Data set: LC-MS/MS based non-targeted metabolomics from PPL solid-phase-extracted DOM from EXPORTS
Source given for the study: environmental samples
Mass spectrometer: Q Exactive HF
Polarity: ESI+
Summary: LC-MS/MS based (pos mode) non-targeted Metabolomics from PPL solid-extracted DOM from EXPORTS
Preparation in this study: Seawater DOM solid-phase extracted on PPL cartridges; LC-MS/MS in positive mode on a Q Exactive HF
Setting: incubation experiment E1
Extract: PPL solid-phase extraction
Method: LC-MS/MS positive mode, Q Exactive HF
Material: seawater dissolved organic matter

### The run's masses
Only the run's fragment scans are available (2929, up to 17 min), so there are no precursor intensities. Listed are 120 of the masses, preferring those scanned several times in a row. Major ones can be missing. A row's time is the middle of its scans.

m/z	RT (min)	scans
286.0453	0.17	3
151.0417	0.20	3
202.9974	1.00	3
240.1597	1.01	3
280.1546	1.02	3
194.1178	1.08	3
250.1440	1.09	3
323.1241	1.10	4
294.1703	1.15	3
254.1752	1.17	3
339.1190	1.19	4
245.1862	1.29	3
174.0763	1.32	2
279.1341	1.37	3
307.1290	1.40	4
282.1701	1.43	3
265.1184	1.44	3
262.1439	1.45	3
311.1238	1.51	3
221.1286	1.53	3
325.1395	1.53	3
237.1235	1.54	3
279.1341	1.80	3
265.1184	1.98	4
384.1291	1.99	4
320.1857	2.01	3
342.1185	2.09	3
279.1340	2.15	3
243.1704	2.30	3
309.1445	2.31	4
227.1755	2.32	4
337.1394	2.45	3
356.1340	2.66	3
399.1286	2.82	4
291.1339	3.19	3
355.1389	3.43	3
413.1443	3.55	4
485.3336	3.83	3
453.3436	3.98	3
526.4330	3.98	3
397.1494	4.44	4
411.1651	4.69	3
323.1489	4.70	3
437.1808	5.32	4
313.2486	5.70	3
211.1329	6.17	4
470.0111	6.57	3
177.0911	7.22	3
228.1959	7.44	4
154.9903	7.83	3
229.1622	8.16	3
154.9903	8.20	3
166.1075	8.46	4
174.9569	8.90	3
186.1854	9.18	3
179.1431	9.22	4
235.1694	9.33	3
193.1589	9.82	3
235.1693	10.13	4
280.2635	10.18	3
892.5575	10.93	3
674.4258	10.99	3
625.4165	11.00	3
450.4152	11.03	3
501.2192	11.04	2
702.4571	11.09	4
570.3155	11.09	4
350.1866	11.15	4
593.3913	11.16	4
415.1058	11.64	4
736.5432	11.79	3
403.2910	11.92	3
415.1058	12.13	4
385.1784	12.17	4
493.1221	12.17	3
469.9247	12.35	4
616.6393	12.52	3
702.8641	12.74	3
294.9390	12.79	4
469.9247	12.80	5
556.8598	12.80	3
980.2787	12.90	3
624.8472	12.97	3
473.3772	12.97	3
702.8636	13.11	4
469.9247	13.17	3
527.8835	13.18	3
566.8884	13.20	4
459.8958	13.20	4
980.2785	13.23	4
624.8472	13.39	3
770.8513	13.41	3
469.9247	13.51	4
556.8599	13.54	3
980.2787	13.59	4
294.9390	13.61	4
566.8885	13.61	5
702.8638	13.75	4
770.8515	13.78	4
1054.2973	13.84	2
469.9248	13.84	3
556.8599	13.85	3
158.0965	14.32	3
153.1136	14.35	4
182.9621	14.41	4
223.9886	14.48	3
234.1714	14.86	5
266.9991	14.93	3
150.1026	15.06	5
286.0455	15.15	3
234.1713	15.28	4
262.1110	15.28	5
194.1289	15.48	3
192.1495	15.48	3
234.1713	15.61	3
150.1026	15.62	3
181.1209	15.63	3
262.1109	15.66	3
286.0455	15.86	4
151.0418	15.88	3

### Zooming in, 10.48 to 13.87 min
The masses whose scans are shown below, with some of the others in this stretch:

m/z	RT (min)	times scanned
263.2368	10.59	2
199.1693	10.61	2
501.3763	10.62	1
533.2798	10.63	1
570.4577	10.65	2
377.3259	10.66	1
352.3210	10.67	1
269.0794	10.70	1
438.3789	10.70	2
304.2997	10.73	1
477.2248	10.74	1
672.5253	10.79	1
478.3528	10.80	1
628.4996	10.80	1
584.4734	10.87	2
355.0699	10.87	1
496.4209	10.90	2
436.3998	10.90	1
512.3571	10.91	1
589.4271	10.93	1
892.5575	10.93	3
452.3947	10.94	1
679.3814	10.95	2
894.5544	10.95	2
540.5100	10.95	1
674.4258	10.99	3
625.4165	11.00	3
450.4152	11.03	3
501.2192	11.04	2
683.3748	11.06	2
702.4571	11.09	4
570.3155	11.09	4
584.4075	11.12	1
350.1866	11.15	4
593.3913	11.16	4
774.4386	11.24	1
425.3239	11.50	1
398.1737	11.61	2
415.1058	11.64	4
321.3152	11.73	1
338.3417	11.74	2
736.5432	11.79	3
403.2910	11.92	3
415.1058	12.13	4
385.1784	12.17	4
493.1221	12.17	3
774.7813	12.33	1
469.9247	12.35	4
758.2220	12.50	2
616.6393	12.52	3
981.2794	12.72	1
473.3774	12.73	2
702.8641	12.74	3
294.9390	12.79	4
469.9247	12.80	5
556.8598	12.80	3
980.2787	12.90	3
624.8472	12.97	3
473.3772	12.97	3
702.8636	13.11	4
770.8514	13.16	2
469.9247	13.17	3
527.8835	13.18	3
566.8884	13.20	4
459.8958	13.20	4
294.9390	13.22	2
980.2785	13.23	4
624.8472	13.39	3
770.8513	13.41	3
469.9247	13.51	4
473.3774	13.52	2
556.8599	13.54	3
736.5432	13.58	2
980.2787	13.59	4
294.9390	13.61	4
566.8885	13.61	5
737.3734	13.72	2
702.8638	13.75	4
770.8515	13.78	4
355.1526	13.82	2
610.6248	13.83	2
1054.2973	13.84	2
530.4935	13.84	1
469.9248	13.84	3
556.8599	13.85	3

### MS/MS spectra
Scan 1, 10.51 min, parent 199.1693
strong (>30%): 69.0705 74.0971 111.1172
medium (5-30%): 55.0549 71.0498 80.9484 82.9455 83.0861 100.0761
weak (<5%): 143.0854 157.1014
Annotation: C12H23O2+; most likely C12H22O2 as [M+H]+. No structure assigned.
Annotated peaks:
m/z 111.1172 C8H15+
m/z 83.0861 C6H11+
m/z 71.0498 C4H7O+
m/z 69.0705 C5H9+
m/z 55.0549 C4H7+

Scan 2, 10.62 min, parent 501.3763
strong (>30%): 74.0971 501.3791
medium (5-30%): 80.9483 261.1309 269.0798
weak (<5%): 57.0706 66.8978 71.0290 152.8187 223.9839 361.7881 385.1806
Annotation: Tentative composition C26H54NaO7+. A better scan would help confirm this.

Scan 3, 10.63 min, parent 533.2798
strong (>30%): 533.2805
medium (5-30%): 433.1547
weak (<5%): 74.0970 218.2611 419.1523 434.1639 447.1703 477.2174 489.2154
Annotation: C35H37N2O3+; most likely C35H36N2O3 as [M+H]+. No structure assigned. Likely class: Benzopyrans.
Annotated peaks:
m/z 533.2805 C35H37N2O3+ (precursor)
m/z 477.2174 C31H29N2O3+
m/z 447.1703 C29H23N2O3+
m/z 433.1547 C28H21N2O3+
m/z 74.0970 C4H12N+

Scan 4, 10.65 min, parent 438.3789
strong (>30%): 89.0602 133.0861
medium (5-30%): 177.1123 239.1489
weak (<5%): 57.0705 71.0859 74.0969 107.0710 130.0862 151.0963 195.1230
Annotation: C23H52NO6+; most likely C23H48O6 as [M+NH4]+. No structure assigned. Likely class: Organooxygen compounds.
Annotated peaks:
m/z 239.1489 C10H23O6+
m/z 195.1230 C8H19O5+
m/z 151.0963 C6H15O4+
Structure candidates for C23H48O6 [M+NH4]+, most likely first:
2-[2-[2-[2-(2-tridecoxyethoxy)ethoxy]ethoxy]ethoxy]ethanol, CCCCCCCCCCCCCOCCOCCOCCOCCOCCO 20%
CCCCCCCCCCCC(C)OCCOCCOCCOCCOCCO (in silico) 11%
not listed 69%

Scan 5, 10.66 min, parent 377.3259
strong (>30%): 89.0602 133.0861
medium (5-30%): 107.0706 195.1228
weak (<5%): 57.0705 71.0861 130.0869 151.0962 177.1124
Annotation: Tentatively 2-[2-[2-(2-tridecoxyethoxy)ethoxy]ethoxy]ethanol, CCCCCCCCCCCCCOCCOCCOCCOCCO or a related isomer (C21H44O5, [M+H]+). Likely class: Organooxygen compounds.
Annotated peaks:
m/z 195.1228 C8H19O5+
m/z 151.0962 C6H15O4+
m/z 107.0706 C4H11O3+

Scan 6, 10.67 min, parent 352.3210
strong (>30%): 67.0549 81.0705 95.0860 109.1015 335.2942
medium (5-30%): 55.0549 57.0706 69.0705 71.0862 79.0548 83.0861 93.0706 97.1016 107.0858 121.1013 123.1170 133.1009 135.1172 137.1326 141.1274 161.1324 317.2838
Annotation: A weak lead: FA 22:3, C22H38O2, [M+NH4]+.
Annotated peaks:
m/z 317.2838 C22H37O+
m/z 161.1324 C12H17+
m/z 141.1274 C9H17O+
m/z 137.1326 C10H17+
m/z 135.1172 C10H15+
m/z 133.1009 C10H13+
m/z 123.1170 C9H15+
m/z 121.1013 C9H13+
m/z 109.1015 C8H13+
m/z 107.0858 C8H11+
m/z 97.1016 C7H13+
m/z 95.0860 C7H11+
m/z 93.0706 C7H9+
m/z 83.0861 C6H11+
m/z 81.0705 C6H9+
m/z 79.0548 C6H7+
m/z 71.0862 C5H11+
m/z 69.0705 C5H9+
m/z 67.0549 C5H7+
m/z 57.0706 C4H9+
m/z 55.0549 C4H7+

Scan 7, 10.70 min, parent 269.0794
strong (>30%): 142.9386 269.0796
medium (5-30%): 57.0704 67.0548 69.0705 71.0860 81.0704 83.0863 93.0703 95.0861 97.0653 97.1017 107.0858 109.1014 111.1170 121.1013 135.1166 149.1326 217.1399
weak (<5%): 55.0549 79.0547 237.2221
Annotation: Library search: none. No formula scored well. Small ions: 111.1170 C8H15+, 109.1014 C8H13+, 107.0858 C8H11+, 97.1017 C7H13+, 97.0653 C6H9O+, 95.0861 C7H11+, 93.0703 C7H9+, 81.0704 C6H9+, 71.0860 C5H11+, 69.0705 C5H9+, 67.0548 C5H7+, 57.0704 C4H9+.

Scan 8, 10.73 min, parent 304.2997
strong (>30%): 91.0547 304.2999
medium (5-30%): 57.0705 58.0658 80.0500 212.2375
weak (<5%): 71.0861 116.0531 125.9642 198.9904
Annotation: [M]+ of C21H38N; probably Benzododecinium, CCCCCCCCCCCC[N+](C)(C)Cc1ccccc1 or a near isomer.
Annotated peaks:
m/z 304.2999 C21H38N+ (precursor)
m/z 212.2375 C14H30N+
m/z 91.0547 C7H7+
m/z 80.0500 C5H6N+
m/z 71.0861 C5H11+
m/z 58.0658 C3H8N+
m/z 57.0705 C4H9+

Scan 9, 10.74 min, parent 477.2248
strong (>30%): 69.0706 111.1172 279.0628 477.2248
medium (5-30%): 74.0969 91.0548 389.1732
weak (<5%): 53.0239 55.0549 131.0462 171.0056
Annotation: Tentatively CC(C)C(=O)OCC(C)(C)C(OC(=O)c1ccccc1C(=O)OCc1ccccc1)C(C)C or a related isomer (C27H34O6, [M+Na]+). Likely class: Benzene and substituted derivatives.
Annotated peaks:
m/z 477.2248 C27H34NaO6+ (precursor)
m/z 389.1732 C23H26NaO4+
m/z 279.0628 C15H12NaO4+
m/z 131.0462 C7H8NaO+
m/z 111.1172 C8H15+
m/z 91.0548 C7H7+
m/z 69.0706 C5H9+
m/z 55.0549 C4H7+

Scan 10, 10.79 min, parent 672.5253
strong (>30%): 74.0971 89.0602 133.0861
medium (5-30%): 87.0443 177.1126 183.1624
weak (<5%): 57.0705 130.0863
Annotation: Tentative composition C34H74NO11+. Likely class: Organooxygen compounds.
Annotated peaks:
m/z 177.1126 C8H17O4+
m/z 133.0861 C6H13O3+
m/z 89.0602 C4H9O2+
m/z 87.0443 C4H7O2+
m/z 57.0705 C4H9+

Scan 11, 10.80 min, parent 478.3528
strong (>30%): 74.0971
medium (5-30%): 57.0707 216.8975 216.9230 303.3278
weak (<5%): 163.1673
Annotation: Tentative composition C28H48NO5+.
Annotated peaks:
m/z 74.0971 C4H12N+
m/z 57.0707 C4H9+
Structure candidates for C28H47NO5 [M+H]+, most likely first:
CCCCNC(=O)CC(O)CC(O)CCC1C(C)C=CC2=CC(C)CC(OC(=O)C(C)CC)C21 13%
not listed 87%

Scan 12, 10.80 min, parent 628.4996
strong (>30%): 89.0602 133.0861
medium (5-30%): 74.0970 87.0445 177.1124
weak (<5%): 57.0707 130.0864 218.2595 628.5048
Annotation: Tentative composition C32H70NO10+. Likely class: Organooxygen compounds.
Annotated peaks:
m/z 628.5048 C32H70NO10+ (precursor)
m/z 177.1124 C8H17O4+
m/z 133.0861 C6H13O3+
m/z 89.0602 C4H9O2+
m/z 87.0445 C4H7O2+

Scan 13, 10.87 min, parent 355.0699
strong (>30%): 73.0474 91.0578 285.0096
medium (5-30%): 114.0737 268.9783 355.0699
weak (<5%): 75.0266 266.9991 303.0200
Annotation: Likely siloxane background ion.

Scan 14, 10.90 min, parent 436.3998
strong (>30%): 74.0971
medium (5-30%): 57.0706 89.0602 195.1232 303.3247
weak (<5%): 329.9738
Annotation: Tentative composition C24H54NO5+. Likely class: Organooxygen compounds.
Annotated peaks:
m/z 195.1232 C8H19O5+
m/z 57.0706 C4H9+

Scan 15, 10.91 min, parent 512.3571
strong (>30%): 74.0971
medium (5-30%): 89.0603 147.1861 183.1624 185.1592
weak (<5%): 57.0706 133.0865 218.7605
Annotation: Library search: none. Candidate ion formulas, none certain: C28H50NO7+, score 0.27. Small ions: 89.0603 C4H9O2+, 74.0971 C4H12N+.

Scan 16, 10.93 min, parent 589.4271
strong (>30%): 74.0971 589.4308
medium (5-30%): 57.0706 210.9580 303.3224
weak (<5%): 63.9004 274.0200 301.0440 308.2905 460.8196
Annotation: Tentative composition C30H62NaO9+. This ion alone may not settle the call. Some main peaks are unassigned, so the spectrum may be mixed.

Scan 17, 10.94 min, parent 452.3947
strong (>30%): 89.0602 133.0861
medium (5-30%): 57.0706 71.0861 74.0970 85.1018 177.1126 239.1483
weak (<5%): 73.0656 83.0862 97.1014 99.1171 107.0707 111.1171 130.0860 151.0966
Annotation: Tentatively CCCCCCCCCCCCCCOCCOCCOCCOCCOCCO or a related isomer (C24H50O6, [M+NH4]+). Likely class: Organooxygen compounds.
Annotated peaks:
m/z 85.1018 C6H13+
m/z 71.0861 C5H11+
m/z 57.0706 C4H9+

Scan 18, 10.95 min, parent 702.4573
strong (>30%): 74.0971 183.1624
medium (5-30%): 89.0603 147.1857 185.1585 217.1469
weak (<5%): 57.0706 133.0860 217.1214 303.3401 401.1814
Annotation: Tentative composition C40H64NO9+. This ion alone may not settle the call.
Annotated peaks:
m/z 217.1469 C14H19NO+•
m/z 74.0971 C4H12N+

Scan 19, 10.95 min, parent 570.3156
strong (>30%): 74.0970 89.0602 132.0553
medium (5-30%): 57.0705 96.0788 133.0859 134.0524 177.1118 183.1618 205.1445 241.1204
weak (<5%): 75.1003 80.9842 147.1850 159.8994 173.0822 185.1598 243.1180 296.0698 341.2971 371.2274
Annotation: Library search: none. No formula scored well. Small ions: 133.0859 C6H13O3+, 89.0602 C4H9O2+, 74.0970 C4H12N+, 57.0705 C4H9+.

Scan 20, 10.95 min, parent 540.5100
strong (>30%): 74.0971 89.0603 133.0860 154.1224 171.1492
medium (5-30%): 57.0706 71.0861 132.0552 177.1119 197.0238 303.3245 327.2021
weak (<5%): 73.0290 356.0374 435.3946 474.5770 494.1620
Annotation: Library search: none. No formula scored well. Small ions: 171.1492 C9H19N2O+, 133.0860 C6H13O3+, 89.0603 C4H9O2+, 74.0971 C4H12N+, 71.0861 C5H11+.

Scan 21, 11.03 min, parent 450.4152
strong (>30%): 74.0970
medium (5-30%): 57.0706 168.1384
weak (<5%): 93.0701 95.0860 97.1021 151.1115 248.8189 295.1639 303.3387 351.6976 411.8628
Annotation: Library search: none. No formula scored well. Small ions: 168.1384 C10H18NO+, 74.0970 C4H12N+.

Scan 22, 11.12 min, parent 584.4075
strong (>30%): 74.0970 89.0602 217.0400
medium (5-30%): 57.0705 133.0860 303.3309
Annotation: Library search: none. No formula scored well. Small ions: 133.0860 C6H13O3+, 89.0602 C4H9O2+, 74.0970 C4H12N+.

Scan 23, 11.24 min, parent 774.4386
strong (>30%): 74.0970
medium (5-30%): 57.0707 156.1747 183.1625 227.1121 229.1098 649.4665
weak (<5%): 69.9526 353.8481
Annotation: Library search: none. No formula scored well. Small ions: 156.1747 C10H22N+, 74.0970 C4H12N+.

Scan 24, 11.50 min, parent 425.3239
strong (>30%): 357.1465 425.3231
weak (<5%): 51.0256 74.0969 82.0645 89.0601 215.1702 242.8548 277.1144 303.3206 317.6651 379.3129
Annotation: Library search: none. No formula scored well. Small ions: 89.0601 C4H9O2+, 74.0969 C4H12N+.

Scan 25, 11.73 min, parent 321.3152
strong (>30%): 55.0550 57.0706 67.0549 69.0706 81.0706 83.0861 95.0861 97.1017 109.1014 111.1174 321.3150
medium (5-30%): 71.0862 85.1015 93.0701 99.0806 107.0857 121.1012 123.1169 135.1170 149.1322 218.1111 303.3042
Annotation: C22H41O+; most likely C22H42O2 as [M+H-H2O]+. No structure assigned. Likely class: Fatty Acyls.
Annotated peaks:
m/z 321.3150 C22H41O+ (precursor)
m/z 149.1322 C11H17+
m/z 135.1170 C10H15+
m/z 123.1169 C9H15+
m/z 121.1012 C9H13+
m/z 111.1174 C8H15+
m/z 109.1014 C8H13+
m/z 107.0857 C8H11+
m/z 99.0806 C6H11O+
m/z 97.1017 C7H13+
m/z 95.0861 C7H11+
m/z 93.0701 C7H9+
m/z 85.1015 C6H13+
m/z 83.0861 C6H11+
m/z 81.0706 C6H9+
m/z 71.0862 C5H11+
m/z 69.0706 C5H9+
m/z 67.0549 C5H7+
m/z 57.0706 C4H9+
m/z 55.0550 C4H7+

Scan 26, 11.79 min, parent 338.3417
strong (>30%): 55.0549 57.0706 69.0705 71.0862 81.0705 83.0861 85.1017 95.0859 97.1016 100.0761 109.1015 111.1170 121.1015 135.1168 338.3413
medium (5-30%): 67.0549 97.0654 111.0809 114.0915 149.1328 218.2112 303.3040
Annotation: [M+H]+ of FA 22:1 amide, C22H43NO; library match, given at the level the spectrum supports. Compound class: fatty acid amide.
Annotated peaks:
m/z 338.3413 C22H44NO+ (precursor)
m/z 149.1328 C11H17+
m/z 135.1168 C10H15+
m/z 121.1015 C9H13+
m/z 114.0915 C6H12NO+
m/z 111.1170 C8H15+
m/z 111.0809 C7H11O+
m/z 109.1015 C8H13+
m/z 100.0761 C5H10NO+
m/z 97.1016 C7H13+
m/z 97.0654 C6H9O+
m/z 95.0859 C7H11+
m/z 85.1017 C6H13+
m/z 83.0861 C6H11+
m/z 81.0705 C6H9+
m/z 71.0862 C5H11+
m/z 69.0705 C5H9+
m/z 67.0549 C5H7+
m/z 57.0706 C4H9+
m/z 55.0549 C4H7+

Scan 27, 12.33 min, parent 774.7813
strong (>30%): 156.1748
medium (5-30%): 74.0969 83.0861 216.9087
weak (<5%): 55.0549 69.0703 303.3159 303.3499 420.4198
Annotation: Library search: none. No formula scored well. Small ions: 156.1748 C10H22N+, 83.0861 C6H11+, 74.0969 C4H12N+.

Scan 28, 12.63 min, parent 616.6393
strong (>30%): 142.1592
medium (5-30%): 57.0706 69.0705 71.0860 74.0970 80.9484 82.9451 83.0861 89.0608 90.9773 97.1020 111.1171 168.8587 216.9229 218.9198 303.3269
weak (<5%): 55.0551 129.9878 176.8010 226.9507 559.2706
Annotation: Tentative composition C42H82NO+.
Annotated peaks:
m/z 142.1592 C9H20N+
m/z 111.1171 C8H15+
m/z 97.1020 C7H13+
m/z 83.0861 C6H11+
m/z 74.0970 C4H12N+
m/z 71.0860 C5H11+
m/z 69.0705 C5H9+
m/z 57.0706 C4H9+
m/z 55.0551 C4H7+

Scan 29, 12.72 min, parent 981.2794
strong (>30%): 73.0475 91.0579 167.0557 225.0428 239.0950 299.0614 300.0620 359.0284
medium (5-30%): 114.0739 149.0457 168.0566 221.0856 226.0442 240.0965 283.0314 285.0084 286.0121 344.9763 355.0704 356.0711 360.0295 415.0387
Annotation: Likely siloxane background ion.

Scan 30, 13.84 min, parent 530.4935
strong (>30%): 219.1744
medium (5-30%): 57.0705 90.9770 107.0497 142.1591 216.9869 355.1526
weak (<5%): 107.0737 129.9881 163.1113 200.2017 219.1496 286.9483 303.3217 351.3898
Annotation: Tentative composition C35H64NO2+. Likely class: Benzene and substituted derivatives.
Annotated peaks:
m/z 219.1744 C15H23O+
m/z 163.1113 C11H15O+
m/z 142.1591 C9H20N+
m/z 107.0497 C7H7O+
m/z 57.0705 C4H9+

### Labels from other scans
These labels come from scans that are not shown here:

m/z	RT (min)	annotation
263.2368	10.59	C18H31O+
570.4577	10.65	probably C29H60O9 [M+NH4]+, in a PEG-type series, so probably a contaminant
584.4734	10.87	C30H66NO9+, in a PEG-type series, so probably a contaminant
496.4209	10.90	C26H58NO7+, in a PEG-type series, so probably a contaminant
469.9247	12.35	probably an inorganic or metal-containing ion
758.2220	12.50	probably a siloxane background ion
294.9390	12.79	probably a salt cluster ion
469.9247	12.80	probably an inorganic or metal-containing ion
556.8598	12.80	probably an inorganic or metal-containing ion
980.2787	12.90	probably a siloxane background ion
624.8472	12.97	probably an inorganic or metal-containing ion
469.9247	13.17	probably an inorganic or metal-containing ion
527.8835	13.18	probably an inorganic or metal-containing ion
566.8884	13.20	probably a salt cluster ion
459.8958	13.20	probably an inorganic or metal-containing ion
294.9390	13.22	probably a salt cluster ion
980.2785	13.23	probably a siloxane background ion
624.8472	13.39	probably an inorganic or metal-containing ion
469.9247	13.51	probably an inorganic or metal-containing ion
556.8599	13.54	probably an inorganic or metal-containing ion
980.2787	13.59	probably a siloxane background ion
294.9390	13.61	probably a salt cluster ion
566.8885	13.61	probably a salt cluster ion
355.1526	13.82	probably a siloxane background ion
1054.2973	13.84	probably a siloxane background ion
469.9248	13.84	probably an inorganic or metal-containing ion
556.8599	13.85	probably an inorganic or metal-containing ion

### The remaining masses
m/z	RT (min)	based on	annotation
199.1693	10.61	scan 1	probably C12H22O2 [M+H]+
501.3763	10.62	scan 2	tentatively C26H54NaO7+
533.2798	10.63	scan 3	probably C35H36N2O3 [M+H]+
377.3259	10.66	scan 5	tentatively 2-[2-[2-(2-tridecoxyethoxy)ethoxy]ethoxy]ethanol or an isomer, C21H44O5 [M+H]+, usually a lab contaminant
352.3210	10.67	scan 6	tentatively FA 22:3, C22H38O2 [M+NH4]+
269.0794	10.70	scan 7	unlabelled
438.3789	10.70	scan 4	probably C23H48O6 [M+NH4]+, in a PEG-type series, so probably a contaminant
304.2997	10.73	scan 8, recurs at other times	likely Benzododecinium or an isomer, C21H38N [M]+, usually a lab contaminant (perhaps background, or a peak's tail)
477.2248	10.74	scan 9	tentatively CC(C)C(=O)OCC(C)(C)C(OC(=O)c1ccccc1C(=O)OCc1ccccc1)C(C)C or an isomer, C27H34O6 [M+Na]+, usually a lab contaminant
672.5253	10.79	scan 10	tentatively C34H74NO11+, in a PEG-type series, so probably a contaminant
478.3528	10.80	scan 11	tentatively C28H48NO5+
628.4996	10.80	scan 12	tentatively C32H70NO10+, in a PEG-type series, so probably a contaminant
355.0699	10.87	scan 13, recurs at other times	probably a siloxane background ion (perhaps background, or a peak's tail)
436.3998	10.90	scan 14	tentatively C24H54NO5+
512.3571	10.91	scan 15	unlabelled
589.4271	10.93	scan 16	tentatively C30H62NaO9+ (the spectrum may be mixed)
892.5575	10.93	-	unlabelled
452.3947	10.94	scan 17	tentatively CCCCCCCCCCCCCCOCCOCCOCCOCCOCCO or an isomer, C24H50O6 [M+NH4]+, usually a lab contaminant
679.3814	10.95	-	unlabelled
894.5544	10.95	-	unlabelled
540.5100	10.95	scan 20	unlabelled
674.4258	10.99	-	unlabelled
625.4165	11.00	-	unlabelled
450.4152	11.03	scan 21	unlabelled
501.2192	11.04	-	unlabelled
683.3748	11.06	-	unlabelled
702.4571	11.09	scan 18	tentatively C40H64NO9+
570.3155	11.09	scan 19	unlabelled
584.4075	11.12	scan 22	unlabelled
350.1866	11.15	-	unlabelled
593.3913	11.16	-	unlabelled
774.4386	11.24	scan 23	unlabelled
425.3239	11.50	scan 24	unlabelled
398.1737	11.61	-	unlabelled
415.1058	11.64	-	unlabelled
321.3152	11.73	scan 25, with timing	probably [M+H-NH3]+ of the molecule that gives 338.3417 (putatively FA 22:1 amide), usually a lab contaminant
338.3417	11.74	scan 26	putatively FA 22:1 amide, C22H43NO [M+H]+, usually a lab contaminant
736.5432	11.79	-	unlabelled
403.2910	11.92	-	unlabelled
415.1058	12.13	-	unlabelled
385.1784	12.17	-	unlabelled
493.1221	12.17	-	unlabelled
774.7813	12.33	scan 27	unlabelled
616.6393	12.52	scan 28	tentatively C42H82NO+
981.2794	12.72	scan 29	probably a siloxane background ion
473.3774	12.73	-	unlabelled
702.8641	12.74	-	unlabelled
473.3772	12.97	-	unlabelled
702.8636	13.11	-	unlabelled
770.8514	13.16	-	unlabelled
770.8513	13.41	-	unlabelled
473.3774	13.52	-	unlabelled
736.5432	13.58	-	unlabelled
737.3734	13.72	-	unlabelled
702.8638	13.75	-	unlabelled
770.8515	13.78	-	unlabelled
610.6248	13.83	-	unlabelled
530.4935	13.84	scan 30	tentatively C35H64NO2+

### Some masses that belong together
- At 11.74 min, 2 masses probably come from one molecule, putatively FA 22:1 amide (C22H43NO), usually a lab contaminant: 338.3417 [M+H]+ and 321.3152 [M+H-NH3]+.